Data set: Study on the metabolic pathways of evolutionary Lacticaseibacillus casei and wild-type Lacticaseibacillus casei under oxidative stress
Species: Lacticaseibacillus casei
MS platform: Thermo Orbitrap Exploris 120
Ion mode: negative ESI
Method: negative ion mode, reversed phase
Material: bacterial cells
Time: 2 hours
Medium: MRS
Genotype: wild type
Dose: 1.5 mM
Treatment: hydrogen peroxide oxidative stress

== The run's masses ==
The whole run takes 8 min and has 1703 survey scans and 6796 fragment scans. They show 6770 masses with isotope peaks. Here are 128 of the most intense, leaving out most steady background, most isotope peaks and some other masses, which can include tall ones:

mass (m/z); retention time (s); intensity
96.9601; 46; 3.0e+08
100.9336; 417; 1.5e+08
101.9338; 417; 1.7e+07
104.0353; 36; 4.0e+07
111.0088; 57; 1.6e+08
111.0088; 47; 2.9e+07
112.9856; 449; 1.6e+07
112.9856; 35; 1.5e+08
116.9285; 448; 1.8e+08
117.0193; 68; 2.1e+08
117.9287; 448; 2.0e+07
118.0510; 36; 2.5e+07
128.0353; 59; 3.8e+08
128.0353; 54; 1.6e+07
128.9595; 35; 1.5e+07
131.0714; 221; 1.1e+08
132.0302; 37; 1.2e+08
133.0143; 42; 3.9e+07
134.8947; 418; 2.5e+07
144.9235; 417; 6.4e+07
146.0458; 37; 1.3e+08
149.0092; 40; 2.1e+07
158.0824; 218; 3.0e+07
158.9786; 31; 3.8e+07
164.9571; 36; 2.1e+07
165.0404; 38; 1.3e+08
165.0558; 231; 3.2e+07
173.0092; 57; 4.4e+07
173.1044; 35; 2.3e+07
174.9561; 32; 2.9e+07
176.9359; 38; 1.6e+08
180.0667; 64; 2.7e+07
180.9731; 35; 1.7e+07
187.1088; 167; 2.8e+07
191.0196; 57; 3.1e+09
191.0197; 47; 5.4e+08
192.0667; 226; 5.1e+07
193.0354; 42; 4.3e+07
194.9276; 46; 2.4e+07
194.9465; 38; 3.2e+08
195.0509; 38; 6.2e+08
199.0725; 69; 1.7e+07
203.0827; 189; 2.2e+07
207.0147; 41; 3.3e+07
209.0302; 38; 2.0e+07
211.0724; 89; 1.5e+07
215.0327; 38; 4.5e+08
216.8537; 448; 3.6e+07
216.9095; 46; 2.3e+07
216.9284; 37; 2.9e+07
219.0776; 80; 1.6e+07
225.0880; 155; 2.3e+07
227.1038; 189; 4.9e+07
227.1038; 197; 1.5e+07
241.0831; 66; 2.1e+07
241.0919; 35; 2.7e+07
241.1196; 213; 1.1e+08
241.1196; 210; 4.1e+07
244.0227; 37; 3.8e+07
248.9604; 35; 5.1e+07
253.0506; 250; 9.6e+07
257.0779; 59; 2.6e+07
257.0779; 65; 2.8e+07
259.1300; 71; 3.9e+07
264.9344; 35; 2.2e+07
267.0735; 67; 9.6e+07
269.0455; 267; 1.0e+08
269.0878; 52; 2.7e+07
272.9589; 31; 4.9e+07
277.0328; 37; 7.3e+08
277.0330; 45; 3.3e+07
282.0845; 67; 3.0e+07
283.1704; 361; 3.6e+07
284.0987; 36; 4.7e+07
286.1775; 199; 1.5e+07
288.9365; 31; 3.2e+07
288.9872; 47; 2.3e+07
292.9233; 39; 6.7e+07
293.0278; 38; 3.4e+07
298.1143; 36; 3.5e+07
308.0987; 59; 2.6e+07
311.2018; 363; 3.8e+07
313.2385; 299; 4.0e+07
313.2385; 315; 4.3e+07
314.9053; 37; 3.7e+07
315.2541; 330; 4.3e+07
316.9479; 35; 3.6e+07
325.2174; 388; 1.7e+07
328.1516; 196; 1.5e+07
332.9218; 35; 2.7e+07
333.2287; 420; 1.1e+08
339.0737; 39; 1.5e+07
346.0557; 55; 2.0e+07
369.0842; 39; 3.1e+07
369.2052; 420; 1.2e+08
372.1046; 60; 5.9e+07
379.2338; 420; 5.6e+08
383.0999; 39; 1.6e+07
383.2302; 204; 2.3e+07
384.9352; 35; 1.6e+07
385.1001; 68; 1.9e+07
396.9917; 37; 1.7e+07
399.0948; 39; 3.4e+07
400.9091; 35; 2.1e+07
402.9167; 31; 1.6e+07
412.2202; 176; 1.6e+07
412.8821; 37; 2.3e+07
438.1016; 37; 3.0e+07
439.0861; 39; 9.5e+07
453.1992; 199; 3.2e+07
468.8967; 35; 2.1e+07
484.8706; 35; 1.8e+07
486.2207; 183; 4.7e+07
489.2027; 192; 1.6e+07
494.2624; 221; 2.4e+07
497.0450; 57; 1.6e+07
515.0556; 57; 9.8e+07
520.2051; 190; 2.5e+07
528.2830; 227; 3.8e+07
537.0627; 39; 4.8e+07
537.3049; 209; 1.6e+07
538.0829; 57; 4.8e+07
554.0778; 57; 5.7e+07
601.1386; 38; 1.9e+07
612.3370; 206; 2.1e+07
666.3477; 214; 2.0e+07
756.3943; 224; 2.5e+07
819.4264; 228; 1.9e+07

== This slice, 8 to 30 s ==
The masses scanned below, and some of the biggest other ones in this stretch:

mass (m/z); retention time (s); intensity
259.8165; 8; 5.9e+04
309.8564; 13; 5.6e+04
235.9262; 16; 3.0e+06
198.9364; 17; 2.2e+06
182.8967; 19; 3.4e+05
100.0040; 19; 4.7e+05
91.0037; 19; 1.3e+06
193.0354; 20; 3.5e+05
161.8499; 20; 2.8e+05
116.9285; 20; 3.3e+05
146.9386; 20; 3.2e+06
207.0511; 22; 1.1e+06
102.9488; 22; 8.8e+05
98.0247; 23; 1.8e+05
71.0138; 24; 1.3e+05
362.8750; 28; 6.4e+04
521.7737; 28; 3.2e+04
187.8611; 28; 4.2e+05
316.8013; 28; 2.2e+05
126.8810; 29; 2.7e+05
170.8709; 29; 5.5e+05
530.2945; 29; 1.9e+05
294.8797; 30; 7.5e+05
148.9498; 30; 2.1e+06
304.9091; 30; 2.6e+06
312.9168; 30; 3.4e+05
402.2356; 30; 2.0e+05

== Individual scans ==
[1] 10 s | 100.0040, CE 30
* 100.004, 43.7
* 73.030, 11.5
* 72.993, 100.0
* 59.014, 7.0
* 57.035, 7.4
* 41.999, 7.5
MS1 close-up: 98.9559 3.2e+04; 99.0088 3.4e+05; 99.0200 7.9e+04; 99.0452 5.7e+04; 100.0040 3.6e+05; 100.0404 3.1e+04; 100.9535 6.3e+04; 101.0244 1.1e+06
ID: Likely formula C3H3NO3 ([M-H]-, ion C3H2NO3-). Estimated probability 0.99.
Candidates for C3H3NO3 [M-H]-, with the chance of each: 0.15 2-cyano-2-hydroxyacetic acid, N#CC(O)C(=O)O (in silico) | 0.05 [C-]#[N+]C(O)C(=O)O (in silico) | 0.80 other
Assigned peaks: 41.999 CNO- (C2H2O2 lost) | 72.993 C2HO3- (HCN lost) | 100.004 precursor

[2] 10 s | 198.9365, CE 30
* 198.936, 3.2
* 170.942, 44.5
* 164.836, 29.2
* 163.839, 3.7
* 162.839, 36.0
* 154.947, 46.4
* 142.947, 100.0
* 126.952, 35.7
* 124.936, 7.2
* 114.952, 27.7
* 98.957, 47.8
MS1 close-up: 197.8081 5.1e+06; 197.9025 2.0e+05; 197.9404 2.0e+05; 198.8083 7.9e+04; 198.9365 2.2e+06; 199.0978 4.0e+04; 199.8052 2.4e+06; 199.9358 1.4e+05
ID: Reads as inorganic or metal-containing ion. Estimated probability 0.80.

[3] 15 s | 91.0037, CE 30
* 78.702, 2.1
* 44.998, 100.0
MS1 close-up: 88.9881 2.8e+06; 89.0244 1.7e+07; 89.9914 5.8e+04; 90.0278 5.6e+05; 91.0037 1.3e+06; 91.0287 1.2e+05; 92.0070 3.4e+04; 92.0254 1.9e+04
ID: The ion is C2H3O4-. This scan alone may not settle the call. Estimated probability 0.93.
Assigned peaks: 44.998 CHO2- (CH2O2 lost)

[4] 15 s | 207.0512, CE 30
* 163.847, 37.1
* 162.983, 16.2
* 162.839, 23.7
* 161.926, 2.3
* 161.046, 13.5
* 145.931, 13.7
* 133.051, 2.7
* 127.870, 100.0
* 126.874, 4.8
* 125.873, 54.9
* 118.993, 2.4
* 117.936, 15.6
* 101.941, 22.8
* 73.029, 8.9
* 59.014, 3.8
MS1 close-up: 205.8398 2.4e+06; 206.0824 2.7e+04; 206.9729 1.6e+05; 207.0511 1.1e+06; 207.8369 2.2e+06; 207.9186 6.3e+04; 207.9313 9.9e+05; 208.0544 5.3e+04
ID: The ion is C7H11O7-. Some main peaks are unassigned, so the spectrum may be mixed. The spectrum may be mixed.

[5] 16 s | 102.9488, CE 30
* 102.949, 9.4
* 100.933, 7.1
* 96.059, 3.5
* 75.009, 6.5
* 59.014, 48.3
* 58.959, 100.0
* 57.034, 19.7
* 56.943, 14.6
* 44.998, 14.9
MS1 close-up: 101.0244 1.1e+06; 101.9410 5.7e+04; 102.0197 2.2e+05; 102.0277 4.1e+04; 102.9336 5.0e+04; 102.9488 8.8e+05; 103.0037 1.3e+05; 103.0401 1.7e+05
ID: Losses from the precursor: CO2 to 58.959, CH2O2 to 56.943.

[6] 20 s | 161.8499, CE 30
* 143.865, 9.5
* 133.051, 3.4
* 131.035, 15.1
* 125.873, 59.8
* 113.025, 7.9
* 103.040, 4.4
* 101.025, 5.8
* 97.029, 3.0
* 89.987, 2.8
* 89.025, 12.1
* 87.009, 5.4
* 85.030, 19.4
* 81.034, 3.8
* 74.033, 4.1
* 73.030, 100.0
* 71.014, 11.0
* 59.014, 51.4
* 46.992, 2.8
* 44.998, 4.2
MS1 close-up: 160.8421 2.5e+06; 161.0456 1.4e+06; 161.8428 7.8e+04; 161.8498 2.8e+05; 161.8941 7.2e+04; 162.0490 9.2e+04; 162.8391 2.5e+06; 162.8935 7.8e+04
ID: Losses from the precursor: HCl to 125.873. The spectrum may be mixed.

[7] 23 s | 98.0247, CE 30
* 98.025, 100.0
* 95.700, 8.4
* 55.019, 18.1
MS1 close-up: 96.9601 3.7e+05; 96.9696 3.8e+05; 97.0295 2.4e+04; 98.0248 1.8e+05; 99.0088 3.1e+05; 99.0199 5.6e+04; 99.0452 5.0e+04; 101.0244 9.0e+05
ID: Likely formula C4H5NO2 ([M-H]-, ion C4H4NO2-). This scan alone may not settle the call. Estimated probability 0.88.
Candidates for C4H5NO2 [M-H]-, with the chance of each: 0.35 Succinimide, O=C1CCC(=O)N1 | 0.65 other
Assigned peaks: 55.019 C3H3O- (HNCO lost) | 98.025 precursor

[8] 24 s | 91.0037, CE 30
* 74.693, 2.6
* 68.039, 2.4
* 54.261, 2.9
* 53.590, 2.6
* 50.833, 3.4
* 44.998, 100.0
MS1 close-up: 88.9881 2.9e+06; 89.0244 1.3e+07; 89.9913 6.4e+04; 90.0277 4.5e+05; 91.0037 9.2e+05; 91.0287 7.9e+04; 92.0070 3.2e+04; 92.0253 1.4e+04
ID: The ion is C2H3O4-. This scan alone may not settle the call. Estimated probability 0.94.
Assigned peaks: 44.998 CHO2- (CH2O2 lost)

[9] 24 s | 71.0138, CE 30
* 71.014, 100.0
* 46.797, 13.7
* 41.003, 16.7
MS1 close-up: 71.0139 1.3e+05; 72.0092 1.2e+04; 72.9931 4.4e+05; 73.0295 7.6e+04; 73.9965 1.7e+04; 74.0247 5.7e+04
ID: The ion is C3H3O2-. This scan alone may not settle the call. Estimated probability 0.98.
Candidates for C3H4O2 [M-H]-, with the chance of each: 0.31 Acrylic acid, C=CC(=O)O | 0.04 3-methylideneoxiran-2-ol, C=C1OC1O | 0.04 oxiran-2-ylidenemethanol, OC=C1CO1 | 0.61 other
Assigned peaks: 41.003 C2HO- (CH2O lost) | 71.014 precursor

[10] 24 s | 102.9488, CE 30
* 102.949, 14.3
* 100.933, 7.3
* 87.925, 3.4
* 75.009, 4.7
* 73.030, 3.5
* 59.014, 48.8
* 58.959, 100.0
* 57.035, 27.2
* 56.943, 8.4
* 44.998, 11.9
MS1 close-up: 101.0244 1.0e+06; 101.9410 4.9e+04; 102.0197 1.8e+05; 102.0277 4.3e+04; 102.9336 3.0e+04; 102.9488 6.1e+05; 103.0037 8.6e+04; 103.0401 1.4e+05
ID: Losses from the precursor: CO2 to 58.959.

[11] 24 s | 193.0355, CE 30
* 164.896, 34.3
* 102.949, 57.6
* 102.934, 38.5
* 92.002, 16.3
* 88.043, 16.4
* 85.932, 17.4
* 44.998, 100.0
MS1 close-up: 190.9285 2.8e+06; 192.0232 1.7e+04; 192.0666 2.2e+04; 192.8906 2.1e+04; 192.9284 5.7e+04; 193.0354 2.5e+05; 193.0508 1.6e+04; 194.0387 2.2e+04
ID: The ion is C6H9O7-. This scan alone may not settle the call. Some main peaks are unassigned, so the spectrum may be mixed.

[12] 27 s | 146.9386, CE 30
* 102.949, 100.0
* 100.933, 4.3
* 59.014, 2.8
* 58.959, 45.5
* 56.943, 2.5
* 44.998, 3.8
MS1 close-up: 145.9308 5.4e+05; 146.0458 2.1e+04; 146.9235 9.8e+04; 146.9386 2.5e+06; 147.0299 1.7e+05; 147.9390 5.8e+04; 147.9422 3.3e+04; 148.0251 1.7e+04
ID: Probably not a sample metabolite as such: iron adduct ion, FeC2H3O4-. Estimated probability 0.97.

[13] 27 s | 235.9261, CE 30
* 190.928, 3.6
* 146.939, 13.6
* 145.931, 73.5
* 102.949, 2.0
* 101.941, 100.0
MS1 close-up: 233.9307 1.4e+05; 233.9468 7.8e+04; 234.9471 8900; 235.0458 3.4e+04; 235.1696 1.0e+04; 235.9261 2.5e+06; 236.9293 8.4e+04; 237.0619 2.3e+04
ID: Reads as inorganic or metal-containing ion. Estimated probability 0.80.

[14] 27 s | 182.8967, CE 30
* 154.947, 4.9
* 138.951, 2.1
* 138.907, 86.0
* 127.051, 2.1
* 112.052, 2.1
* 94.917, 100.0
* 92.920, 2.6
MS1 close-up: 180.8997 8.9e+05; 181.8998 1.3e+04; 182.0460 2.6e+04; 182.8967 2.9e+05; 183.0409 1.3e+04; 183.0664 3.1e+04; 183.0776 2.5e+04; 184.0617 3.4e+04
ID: Reads as inorganic or metal-containing ion. Estimated probability 0.80.

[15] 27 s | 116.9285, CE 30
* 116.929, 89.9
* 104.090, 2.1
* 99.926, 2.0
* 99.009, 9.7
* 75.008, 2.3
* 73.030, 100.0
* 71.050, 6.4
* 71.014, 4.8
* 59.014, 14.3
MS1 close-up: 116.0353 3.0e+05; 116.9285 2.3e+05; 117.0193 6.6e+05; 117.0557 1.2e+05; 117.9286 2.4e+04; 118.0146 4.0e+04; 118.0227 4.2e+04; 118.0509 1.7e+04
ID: Not annotated. The spectrum may be mixed.

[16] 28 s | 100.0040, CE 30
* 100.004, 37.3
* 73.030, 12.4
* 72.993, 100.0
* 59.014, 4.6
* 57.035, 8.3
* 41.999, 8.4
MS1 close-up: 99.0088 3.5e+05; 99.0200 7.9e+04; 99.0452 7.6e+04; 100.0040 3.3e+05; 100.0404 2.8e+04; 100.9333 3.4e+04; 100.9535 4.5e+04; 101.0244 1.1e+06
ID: Likely formula C3H3NO3 ([M-H]-, ion C3H2NO3-). Estimated probability 0.99.
Candidates for C3H3NO3 [M-H]-, with the chance of each: 0.15 2-cyano-2-hydroxyacetic acid, N#CC(O)C(=O)O (in silico) | 0.05 [C-]#[N+]C(O)C(=O)O (in silico) | 0.80 other
Assigned peaks: 41.999 CNO- (C2H2O2 lost) | 72.993 C2HO3- (HCN lost) | 100.004 precursor

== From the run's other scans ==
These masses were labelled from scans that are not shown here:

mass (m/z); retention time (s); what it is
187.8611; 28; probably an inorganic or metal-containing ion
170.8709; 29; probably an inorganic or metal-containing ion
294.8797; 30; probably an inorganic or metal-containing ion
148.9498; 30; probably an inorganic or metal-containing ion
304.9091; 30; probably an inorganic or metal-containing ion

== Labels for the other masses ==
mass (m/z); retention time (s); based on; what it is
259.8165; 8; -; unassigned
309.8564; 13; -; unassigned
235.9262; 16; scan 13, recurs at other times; probably an inorganic or metal-containing ion (perhaps background, or a peak's tail)
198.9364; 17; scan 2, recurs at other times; probably an inorganic or metal-containing ion (perhaps background, or a peak's tail)
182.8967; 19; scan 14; probably an inorganic or metal-containing ion
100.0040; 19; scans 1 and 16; probably C3H3NO3 [M-H]-
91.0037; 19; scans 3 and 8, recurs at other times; probably C2H3O4- (perhaps background, or a peak's tail)
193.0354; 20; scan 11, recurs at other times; probably C6H9O7- (the spectrum may be mixed) (perhaps background, or a peak's tail)
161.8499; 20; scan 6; unassigned
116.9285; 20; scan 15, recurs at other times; unassigned (perhaps background, or a peak's tail)
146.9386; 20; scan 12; probably an iron adduct ion
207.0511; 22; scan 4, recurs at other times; probably C7H11O7- (the spectrum may be mixed) (perhaps background, or a peak's tail)
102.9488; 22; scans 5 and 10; unassigned
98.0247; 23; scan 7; probably C4H5NO2 [M-H]-
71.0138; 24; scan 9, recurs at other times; probably C3H3O2- (perhaps background, or a peak's tail)
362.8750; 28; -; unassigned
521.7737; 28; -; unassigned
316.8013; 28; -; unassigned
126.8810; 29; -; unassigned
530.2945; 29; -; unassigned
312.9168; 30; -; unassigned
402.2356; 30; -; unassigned